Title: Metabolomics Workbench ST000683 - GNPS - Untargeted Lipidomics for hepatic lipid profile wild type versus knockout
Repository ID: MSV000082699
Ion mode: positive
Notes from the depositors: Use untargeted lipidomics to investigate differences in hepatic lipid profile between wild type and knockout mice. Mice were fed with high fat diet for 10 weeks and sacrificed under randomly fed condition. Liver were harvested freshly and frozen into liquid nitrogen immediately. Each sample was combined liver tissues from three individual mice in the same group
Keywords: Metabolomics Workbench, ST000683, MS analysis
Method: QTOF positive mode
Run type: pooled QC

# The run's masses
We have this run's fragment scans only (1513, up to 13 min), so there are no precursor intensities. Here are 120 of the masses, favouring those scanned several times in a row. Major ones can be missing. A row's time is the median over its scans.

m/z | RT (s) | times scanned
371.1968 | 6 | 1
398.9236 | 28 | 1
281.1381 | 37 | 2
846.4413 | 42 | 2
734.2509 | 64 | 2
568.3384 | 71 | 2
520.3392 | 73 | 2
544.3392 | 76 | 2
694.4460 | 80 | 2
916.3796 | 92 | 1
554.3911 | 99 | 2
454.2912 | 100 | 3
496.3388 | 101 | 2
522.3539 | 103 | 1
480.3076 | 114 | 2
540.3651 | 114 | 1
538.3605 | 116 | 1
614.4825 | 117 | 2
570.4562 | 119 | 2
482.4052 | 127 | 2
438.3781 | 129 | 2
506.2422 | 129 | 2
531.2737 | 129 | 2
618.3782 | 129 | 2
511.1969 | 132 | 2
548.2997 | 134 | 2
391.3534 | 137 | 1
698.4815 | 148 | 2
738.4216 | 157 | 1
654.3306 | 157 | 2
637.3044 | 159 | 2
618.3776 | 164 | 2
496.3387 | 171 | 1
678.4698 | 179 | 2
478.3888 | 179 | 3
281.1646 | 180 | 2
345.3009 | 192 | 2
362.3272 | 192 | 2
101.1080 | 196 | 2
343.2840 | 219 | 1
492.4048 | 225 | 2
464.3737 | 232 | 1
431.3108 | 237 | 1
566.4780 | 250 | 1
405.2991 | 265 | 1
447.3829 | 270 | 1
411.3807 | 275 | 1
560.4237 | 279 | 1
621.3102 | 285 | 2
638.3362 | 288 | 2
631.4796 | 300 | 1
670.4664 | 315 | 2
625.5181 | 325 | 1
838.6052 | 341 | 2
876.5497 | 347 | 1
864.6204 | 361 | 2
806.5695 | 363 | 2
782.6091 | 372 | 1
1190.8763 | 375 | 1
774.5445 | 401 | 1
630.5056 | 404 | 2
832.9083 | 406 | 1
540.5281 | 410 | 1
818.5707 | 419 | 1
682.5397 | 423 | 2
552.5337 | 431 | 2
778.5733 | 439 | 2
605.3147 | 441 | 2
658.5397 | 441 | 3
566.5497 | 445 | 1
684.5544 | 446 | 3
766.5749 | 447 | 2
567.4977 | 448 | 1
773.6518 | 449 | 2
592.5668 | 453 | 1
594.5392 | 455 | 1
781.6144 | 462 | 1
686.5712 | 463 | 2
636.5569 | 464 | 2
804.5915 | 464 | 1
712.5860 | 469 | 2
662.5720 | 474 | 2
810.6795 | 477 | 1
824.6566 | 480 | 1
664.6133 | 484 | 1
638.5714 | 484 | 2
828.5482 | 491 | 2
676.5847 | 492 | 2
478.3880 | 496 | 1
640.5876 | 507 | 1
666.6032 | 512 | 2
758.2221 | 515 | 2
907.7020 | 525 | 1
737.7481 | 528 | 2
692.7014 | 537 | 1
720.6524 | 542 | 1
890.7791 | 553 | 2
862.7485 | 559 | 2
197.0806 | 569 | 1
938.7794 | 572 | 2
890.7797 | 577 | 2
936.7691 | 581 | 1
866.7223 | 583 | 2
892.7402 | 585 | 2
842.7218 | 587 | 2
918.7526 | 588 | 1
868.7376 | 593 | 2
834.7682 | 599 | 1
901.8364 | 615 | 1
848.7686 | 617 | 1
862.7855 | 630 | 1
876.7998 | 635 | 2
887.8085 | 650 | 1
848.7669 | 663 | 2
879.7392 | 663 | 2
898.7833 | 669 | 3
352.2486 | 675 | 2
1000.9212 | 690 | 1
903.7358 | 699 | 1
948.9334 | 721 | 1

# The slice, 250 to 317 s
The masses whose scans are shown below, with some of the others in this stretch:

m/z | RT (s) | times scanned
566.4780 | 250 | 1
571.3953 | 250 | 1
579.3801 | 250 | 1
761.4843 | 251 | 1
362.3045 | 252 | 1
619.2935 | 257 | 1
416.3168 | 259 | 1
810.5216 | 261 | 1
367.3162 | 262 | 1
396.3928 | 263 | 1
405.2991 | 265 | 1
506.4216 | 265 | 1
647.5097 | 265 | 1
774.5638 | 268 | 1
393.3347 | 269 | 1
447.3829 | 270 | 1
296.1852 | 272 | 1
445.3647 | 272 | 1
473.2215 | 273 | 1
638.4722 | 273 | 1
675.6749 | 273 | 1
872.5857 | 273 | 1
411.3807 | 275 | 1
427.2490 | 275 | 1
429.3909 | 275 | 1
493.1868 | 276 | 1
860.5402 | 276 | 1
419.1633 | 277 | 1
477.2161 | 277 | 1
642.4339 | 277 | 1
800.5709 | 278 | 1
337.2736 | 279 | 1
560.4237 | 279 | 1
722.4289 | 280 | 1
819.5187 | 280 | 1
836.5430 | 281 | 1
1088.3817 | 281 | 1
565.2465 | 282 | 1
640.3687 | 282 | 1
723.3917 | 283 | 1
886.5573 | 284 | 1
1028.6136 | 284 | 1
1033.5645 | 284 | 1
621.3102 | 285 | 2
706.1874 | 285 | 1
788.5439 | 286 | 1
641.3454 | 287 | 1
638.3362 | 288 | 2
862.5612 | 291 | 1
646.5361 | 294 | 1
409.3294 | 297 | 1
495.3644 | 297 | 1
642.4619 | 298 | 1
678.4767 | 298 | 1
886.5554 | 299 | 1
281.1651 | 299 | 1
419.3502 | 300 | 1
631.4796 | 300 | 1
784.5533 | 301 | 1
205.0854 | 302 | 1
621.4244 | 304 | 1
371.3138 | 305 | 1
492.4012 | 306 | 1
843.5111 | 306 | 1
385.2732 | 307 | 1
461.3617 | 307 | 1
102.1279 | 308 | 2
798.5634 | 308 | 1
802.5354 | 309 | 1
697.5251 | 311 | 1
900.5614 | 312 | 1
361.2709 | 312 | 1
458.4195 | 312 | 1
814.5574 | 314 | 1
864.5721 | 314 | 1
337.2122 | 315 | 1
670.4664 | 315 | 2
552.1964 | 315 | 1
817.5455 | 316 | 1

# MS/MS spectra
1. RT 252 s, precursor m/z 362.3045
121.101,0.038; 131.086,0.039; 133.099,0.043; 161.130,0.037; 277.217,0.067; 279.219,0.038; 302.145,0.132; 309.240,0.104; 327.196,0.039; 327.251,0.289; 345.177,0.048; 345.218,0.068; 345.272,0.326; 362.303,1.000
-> Ion formula probably C23H40NO2+.

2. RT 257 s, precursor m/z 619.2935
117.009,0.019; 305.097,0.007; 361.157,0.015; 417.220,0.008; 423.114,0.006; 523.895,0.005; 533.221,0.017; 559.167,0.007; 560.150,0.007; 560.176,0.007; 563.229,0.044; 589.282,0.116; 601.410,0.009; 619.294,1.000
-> Losses from the precursor: CH2O to 589.282, C4H8 to 563.229.

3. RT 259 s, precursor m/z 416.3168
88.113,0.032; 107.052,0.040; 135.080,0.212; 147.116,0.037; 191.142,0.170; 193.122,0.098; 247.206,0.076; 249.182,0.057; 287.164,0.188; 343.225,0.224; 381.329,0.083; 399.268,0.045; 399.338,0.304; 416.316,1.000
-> Ion formula C26H42NO3+; adduct and structure open.
Peak assignments:
  416.316: C26H42NO3+ precursor
  343.225: C22H31O3+ (loss of C4H11N)
  287.164: C18H23O3+
  247.206: C17H27O+
  193.122: C12H17O2+
  191.142: C13H19O+
  147.116: C11H15+
  135.080: C9H11O+
Structure candidates for C26H38O3 [M+NH4]+, most likely first:
  CC(C)(C)c1ccc(OCCCOCCCOc2ccc(C(C)(C)C)cc2)cc1 (in silico) 0.11
  not listed 0.89

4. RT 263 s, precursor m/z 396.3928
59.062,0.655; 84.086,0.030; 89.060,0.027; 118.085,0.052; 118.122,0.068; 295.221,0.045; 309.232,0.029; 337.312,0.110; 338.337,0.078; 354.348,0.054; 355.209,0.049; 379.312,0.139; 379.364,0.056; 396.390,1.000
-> Low-mass fragments fit 118.122 C6H16NO+, 118.085 C5H12NO2+.

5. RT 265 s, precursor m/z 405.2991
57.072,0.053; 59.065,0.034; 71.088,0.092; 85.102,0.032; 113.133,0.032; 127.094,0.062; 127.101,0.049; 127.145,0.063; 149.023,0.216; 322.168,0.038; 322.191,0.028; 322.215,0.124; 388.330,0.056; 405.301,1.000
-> Likely formula C25H40O4 ([M+H]+, ion C25H41O4+).

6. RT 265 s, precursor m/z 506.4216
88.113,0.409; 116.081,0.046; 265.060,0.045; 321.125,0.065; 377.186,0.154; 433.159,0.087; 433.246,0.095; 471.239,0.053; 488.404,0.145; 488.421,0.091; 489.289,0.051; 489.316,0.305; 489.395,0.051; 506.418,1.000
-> Losses from the precursor: NH3 to 489.395. Low-mass fragments fit 116.081 C4H10N3O+, 88.113 C5H14N+.

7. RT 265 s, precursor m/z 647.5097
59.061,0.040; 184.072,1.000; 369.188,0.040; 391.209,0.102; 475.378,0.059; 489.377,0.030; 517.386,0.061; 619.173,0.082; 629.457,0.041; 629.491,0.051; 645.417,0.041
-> Lipid: SM 30:1;O2 (C35H71N2O6P, [M+H]+).
Peak assignments:
  184.072: C5H15NO4P+
  59.061: C2H7N2+

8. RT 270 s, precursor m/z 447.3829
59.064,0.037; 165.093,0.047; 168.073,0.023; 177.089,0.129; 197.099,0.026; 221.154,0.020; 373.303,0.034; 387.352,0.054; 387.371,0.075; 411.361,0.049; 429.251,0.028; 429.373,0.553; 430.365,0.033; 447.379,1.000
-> Tentative formulas, best first: C29H51O3+ 0.92. If right, neutral C29H50O3, [M+H]+. Under C29H51O3+: fragments: 429.373 C29H49O2+, 411.361 C29H47O+. Losses from the precursor: H2O to 429.373.

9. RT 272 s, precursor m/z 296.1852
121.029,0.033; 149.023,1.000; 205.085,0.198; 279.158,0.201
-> [M+NH4]+ of C16H22O4; probably Dibutyl phthalate, CCCCOC(=O)c1ccccc1C(=O)OCCCC or a near isomer.
Peak assignments:
  279.158: C16H23O4+ (loss of NH3)
  149.023: C8H5O3+
Structure candidates for C16H22O4 [M+NH4]+, most likely first:
  Dibutyl phthalate, CCCCOC(=O)c1ccccc1C(=O)OCCCC 0.45
  Diisobutyl phthalate, CC(C)COC(=O)c1ccccc1C(=O)OCC(C)C 0.03
  not listed 0.52

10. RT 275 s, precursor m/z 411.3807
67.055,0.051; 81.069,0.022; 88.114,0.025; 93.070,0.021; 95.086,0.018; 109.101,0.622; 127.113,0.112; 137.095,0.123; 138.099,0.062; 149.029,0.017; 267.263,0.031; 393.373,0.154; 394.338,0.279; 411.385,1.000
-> Ion formula C26H51O3+; adduct and structure open.
Peak assignments:
  411.385: C26H51O3+ precursor
  393.373: C26H49O2+ (loss of H2O)
  127.113: C8H15O+
  109.101: C8H13+
  67.055: C5H7+

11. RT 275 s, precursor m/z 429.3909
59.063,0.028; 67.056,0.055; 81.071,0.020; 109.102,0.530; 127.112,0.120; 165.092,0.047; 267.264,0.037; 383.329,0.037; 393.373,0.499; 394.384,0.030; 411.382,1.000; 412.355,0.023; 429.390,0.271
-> Likely formula C26H52O4 ([M+H]+, ion C26H53O4+).
Peak assignments:
  429.390: C26H53O4+ precursor
  411.382: C26H51O3+ (loss of H2O)
  393.373: C26H49O2+ (loss of 2 H2O)
  127.112: C8H15O+
  109.102: C8H13+

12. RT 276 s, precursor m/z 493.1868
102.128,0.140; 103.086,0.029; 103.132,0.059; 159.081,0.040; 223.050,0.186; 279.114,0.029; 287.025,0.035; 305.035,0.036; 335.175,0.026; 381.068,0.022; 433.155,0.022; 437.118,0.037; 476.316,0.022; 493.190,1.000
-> Low-mass fragments fit 103.086 C4H11N2O+, 102.128 C6H16N+.

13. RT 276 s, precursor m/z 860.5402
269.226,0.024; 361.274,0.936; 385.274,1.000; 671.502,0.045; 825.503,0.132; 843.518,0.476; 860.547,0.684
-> Ion formula probably C48H79NO10P+.
Peak assignments:
  860.547: C48H79NO10P+ precursor
  843.518: C48H76O10P+ (loss of NH3)
  825.503: C48H74O9P+ (loss of H2O + NH3)
  361.274: C23H37O3+

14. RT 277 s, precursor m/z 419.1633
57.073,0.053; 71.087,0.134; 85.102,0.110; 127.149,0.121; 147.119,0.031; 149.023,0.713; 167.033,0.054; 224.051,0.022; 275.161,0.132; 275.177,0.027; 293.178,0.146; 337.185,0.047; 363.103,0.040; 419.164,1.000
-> Low-mass fragments fit 127.149 C9H19+, 85.102 C6H13+.

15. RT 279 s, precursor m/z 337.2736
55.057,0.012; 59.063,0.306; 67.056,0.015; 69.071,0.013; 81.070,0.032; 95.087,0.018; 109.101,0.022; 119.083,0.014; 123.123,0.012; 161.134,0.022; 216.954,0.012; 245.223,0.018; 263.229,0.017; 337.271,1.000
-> Ion formula probably C21H37O3+. The call may need more than this one scan.

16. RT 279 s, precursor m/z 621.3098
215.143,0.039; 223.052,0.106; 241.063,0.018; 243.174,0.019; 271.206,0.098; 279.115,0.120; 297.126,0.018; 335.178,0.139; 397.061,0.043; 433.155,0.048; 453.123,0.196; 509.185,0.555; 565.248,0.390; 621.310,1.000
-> Likely formula C33H50O7P2 ([M+H]+, ion C33H51O7P2+).
Peak assignments:
  621.310: C33H51O7P2+ precursor
  565.248: C29H43O7P2+ (loss of C4H8)
  509.185: C25H35O7P2+
  453.123: C21H27O7P2+
  433.155: C19H31O7P2+
  397.061: C17H19O7P2+
  271.206: C19H27O+
  223.052: C11H12O3P+
  215.143: C15H19O+

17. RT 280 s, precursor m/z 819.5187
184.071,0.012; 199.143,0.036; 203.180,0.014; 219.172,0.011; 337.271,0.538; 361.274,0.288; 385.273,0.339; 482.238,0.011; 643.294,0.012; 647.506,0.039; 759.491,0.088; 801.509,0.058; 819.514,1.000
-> Ion formula probably C46H76O10P+.
Peak assignments:
  819.514: C46H76O10P+ precursor
  801.509: C46H74O9P+ (loss of H2O)
  759.491: C44H72O8P+ (loss of C2H4O2)
  361.274: C23H37O3+
  337.271: C21H37O3+

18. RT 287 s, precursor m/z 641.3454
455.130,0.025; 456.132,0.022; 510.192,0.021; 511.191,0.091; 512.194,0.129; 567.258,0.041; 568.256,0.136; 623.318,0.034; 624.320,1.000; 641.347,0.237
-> Tentative formulas, best first: C28H53N2O14+ 0.14. Losses from the precursor: NH3 to 624.320.

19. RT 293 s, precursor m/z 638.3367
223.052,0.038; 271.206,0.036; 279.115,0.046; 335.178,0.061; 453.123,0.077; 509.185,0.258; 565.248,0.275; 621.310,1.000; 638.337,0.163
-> This mass peaks at the same time as that of scan 16, and together they fit one molecule, C33H50O7P2, as [M+H]+ there and [M+NH4]+ here. The ion is then C33H54NO7P2+.
Peak assignments:
  638.337: C33H54NO7P2+ precursor
  621.310: C33H51O7P2+ (loss of NH3)
  565.248: C29H43O7P2+ (loss of C4H11N)
  509.185: C25H35O7P2+
  453.123: C21H27O7P2+
Structure candidates for C33H50O7P2 [M+NH4]+, most likely first:
  CC(C)(C)c1ccc(OP2OCC3(CO2)COP(=O)(Oc2ccc(C(C)(C)C)cc2C(C)(C)C)OC3)c(C(C)(C)C)c1 0.39
  not listed 0.61

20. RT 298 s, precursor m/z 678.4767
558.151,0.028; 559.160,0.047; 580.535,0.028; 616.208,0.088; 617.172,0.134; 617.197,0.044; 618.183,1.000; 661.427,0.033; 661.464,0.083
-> Ion formula probably C35H68NO11+. Much of the strong signal is not assigned to this ion.

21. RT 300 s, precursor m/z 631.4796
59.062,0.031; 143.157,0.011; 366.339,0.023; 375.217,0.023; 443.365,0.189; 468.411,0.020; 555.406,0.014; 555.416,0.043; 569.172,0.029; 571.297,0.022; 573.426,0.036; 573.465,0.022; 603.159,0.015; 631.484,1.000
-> Tentative formulas, best first: C34H68N2O6P+ 0.16. Low-mass fragments fit 59.062 C2H7N2+.

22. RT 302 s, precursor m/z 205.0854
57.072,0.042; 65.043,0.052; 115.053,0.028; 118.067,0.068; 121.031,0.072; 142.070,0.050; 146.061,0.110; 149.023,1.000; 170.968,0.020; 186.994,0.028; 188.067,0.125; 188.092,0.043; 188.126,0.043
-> Tentatively Monobutyl phthalate, CCCCOC(=O)c1ccccc1C(=O)O or a related isomer (C12H14O4, [M+H-H2O]+).
Peak assignments:
  149.023: C8H5O3+ (loss of C4H8)
Structure candidates for C12H14O4 [M+H-H2O]+, most likely first:
  Monobutyl phthalate, CCCCOC(=O)c1ccccc1C(=O)O 0.35
  not listed 0.65

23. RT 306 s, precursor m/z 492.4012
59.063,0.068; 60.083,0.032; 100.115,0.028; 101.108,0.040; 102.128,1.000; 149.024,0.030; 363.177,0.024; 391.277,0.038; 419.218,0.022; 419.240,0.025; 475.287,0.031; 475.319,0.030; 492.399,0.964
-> Tentative formulas, best first: C30H54NO4+ 0.15. Low-mass fragments fit 102.128 C6H16N+.

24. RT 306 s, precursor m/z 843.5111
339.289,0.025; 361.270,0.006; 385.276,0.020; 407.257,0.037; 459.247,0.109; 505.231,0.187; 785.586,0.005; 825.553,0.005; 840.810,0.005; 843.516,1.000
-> Likely formula C46H77O10P ([M+Na]+, ion C46H77NaO10P+).
Peak assignments:
  843.516: C46H77NaO10P+ precursor
  505.231: C25H39NaO7P+
  385.276: C25H37O3+

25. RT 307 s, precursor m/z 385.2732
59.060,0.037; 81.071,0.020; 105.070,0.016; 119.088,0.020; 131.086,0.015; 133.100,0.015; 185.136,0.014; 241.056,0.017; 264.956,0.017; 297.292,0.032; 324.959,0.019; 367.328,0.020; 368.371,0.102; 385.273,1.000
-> Ion formula probably C25H37O3+.

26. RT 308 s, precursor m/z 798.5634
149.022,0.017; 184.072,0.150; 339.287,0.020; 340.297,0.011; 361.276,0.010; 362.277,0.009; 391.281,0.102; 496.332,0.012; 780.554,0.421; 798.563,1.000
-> Likely formula C44H80NO9P ([M+H]+, ion C44H81NO9P+). Class: Glycerophospholipids.
Peak assignments:
  798.563: C44H81NO9P+ precursor
  780.554: C44H79NO8P+ (loss of H2O)
  184.072: C5H15NO4P+
  149.022: C8H5O3+

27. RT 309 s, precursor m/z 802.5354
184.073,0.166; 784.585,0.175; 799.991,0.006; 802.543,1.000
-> Ion formula probably C46H77NO8P+.

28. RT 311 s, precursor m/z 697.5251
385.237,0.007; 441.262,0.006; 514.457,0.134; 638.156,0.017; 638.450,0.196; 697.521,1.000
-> Likely the lipid SM 32:1;O2 (C37H75N2O6P, [M+Na]+).
Peak assignments:
  697.521: C37H75N2NaO6P+ precursor
  638.450: C34H66NNaO6P+ (loss of C3H9N)

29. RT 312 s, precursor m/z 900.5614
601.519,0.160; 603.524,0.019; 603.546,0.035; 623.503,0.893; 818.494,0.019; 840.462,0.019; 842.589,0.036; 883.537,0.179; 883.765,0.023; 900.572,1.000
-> Lipid: PI 38:6 (C47H79O13P, [M+NH4]+). Only the total of carbons and double bonds is known.
Peak assignments:
  883.537: C47H80O13P+ (loss of NH3)
  601.519: C39H69O4+

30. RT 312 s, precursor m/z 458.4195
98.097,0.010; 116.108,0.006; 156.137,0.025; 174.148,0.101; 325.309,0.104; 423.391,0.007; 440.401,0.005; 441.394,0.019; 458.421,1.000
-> Ion formula C27H56NO4+; adduct and structure open.
Peak assignments:
  458.421: C27H56NO4+ precursor
  441.394: C27H53O4+ (loss of NH3)
  325.309: C21H41O2+
  174.148: C9H20NO2+
  156.137: C9H18NO+
  116.108: C6H14NO+
  98.097: C6H12N+

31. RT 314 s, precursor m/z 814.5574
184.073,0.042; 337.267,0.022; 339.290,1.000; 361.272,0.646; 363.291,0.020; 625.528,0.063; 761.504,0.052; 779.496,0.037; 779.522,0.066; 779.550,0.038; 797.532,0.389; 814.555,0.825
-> Likely formula C44H77O10P ([M+NH4]+, ion C44H81NO10P+).
Peak assignments:
  814.555: C44H81NO10P+ precursor
  797.532: C44H78O10P+ (loss of NH3)
  779.522: C44H76O9P+ (loss of H2O + NH3)
  361.272: C23H37O3+
  339.290: C21H39O3+
  184.073: C5H15NO4P+

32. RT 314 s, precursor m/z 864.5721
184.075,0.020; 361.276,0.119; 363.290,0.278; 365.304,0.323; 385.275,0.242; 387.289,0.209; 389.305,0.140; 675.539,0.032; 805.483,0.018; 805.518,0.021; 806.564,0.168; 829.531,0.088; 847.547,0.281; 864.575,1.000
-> Ion formula C48H83NO10P+; adduct and structure open.
Peak assignments:
  864.575: C48H83NO10P+ precursor
  847.547: C48H80O10P+ (loss of NH3)
  806.564: C46H81NO8P+ (loss of C2H2O2)
  389.305: C25H41O3+
  387.289: C25H39O3+
  385.275: C25H37O3+
  365.304: C23H41O3+
  363.290: C23H39O3+
  361.276: C23H37O3+

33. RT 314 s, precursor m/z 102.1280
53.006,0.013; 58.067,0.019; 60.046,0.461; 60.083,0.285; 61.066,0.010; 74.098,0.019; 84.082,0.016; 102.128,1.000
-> Ion formula probably C6H16N+.

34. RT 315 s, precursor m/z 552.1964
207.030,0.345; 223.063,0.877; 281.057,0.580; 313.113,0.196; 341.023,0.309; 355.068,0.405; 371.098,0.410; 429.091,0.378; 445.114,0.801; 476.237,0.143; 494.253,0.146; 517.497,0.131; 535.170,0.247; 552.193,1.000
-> Reads as siloxane background ion.

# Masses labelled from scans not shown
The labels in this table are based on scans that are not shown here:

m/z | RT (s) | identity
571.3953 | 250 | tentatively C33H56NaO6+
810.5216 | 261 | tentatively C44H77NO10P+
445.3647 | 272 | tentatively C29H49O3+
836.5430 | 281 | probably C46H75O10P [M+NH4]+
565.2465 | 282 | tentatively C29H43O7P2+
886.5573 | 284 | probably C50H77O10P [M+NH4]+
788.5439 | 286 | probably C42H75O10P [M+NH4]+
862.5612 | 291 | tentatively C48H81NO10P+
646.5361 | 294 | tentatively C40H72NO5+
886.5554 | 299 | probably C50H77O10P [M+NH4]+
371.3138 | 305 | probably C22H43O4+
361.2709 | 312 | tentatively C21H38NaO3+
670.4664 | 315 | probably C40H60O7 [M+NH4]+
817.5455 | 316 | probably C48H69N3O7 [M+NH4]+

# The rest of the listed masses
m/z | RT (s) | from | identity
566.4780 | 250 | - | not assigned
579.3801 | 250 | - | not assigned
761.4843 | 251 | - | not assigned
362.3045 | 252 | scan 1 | tentatively C23H40NO2+
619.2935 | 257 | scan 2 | not assigned
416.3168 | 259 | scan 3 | C26H42NO3+
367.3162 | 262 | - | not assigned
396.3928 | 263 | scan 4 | not assigned
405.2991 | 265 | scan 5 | probably C25H40O4 [M+H]+
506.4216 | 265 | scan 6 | not assigned
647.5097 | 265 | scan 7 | SM 30:1;O2, C35H71N2O6P [M+H]+
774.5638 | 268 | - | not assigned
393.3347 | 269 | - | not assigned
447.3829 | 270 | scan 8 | not assigned
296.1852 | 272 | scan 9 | likely Dibutyl phthalate or an isomer, C16H22O4 [M+NH4]+, usually a lab contaminant
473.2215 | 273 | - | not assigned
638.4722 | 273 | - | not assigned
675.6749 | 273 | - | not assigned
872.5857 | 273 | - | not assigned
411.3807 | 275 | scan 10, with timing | probably [M+H-H2O]+ of the molecule that gives 429.3909 (C26H52O4)
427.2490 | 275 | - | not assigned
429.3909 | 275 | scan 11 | probably C26H52O4 [M+H]+
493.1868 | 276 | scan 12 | not assigned
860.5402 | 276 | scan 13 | tentatively C48H79NO10P+
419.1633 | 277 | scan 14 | not assigned
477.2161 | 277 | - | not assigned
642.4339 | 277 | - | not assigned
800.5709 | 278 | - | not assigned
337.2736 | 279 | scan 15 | tentatively C21H37O3+
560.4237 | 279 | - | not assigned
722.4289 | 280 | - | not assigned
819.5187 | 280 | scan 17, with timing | probably [M+H]+ of the molecule that gives 836.5430 (C46H75O10P)
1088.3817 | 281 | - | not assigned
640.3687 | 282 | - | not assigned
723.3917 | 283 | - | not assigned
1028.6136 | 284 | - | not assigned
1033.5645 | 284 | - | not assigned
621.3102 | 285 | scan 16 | probably C33H50O7P2 [M+H]+
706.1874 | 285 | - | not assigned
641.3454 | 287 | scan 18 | not assigned
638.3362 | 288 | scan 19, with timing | probably [M+NH4]+ of the molecule that gives 621.3102 (C33H50O7P2)
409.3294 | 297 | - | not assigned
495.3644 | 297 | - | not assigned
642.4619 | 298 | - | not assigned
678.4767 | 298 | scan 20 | tentatively C35H68NO11+ (the spectrum may be mixed)
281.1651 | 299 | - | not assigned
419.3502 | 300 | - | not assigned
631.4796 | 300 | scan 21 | not assigned
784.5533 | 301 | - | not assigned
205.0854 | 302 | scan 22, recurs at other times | tentatively Monobutyl phthalate or an isomer, C12H14O4 [M+H-H2O]+, usually a lab contaminant (perhaps background, or a peak's tail)
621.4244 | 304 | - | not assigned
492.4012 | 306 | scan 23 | not assigned
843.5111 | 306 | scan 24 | probably C46H77O10P [M+Na]+
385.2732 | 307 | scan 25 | tentatively C25H37O3+
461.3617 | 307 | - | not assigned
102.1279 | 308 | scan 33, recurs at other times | tentatively C6H16N+ (perhaps background, or a peak's tail)
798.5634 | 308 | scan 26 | probably C44H80NO9P [M+H]+
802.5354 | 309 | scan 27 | tentatively C46H77NO8P+
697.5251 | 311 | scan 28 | likely SM 32:1;O2, C37H75N2O6P [M+Na]+
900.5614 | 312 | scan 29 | PI 38:6, C47H79O13P [M+NH4]+
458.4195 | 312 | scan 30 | C27H56NO4+
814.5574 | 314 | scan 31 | probably C44H77O10P [M+NH4]+
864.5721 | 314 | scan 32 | C48H83NO10P+
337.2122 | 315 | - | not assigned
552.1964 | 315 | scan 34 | probably a siloxane background ion

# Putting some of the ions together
- At 275 s, 2 masses probably come from one molecule, C26H52O4: 429.3909 [M+H]+ and 411.3807 [M+H-H2O]+.
- At 281 s, 2 masses probably come from one molecule, C46H75O10P: 836.5430 [M+NH4]+ and 819.5187 [M+H]+.
- At 285 s, 2 masses probably come from one molecule, C33H50O7P2: 621.3102 [M+H]+ and 638.3362 [M+NH4]+.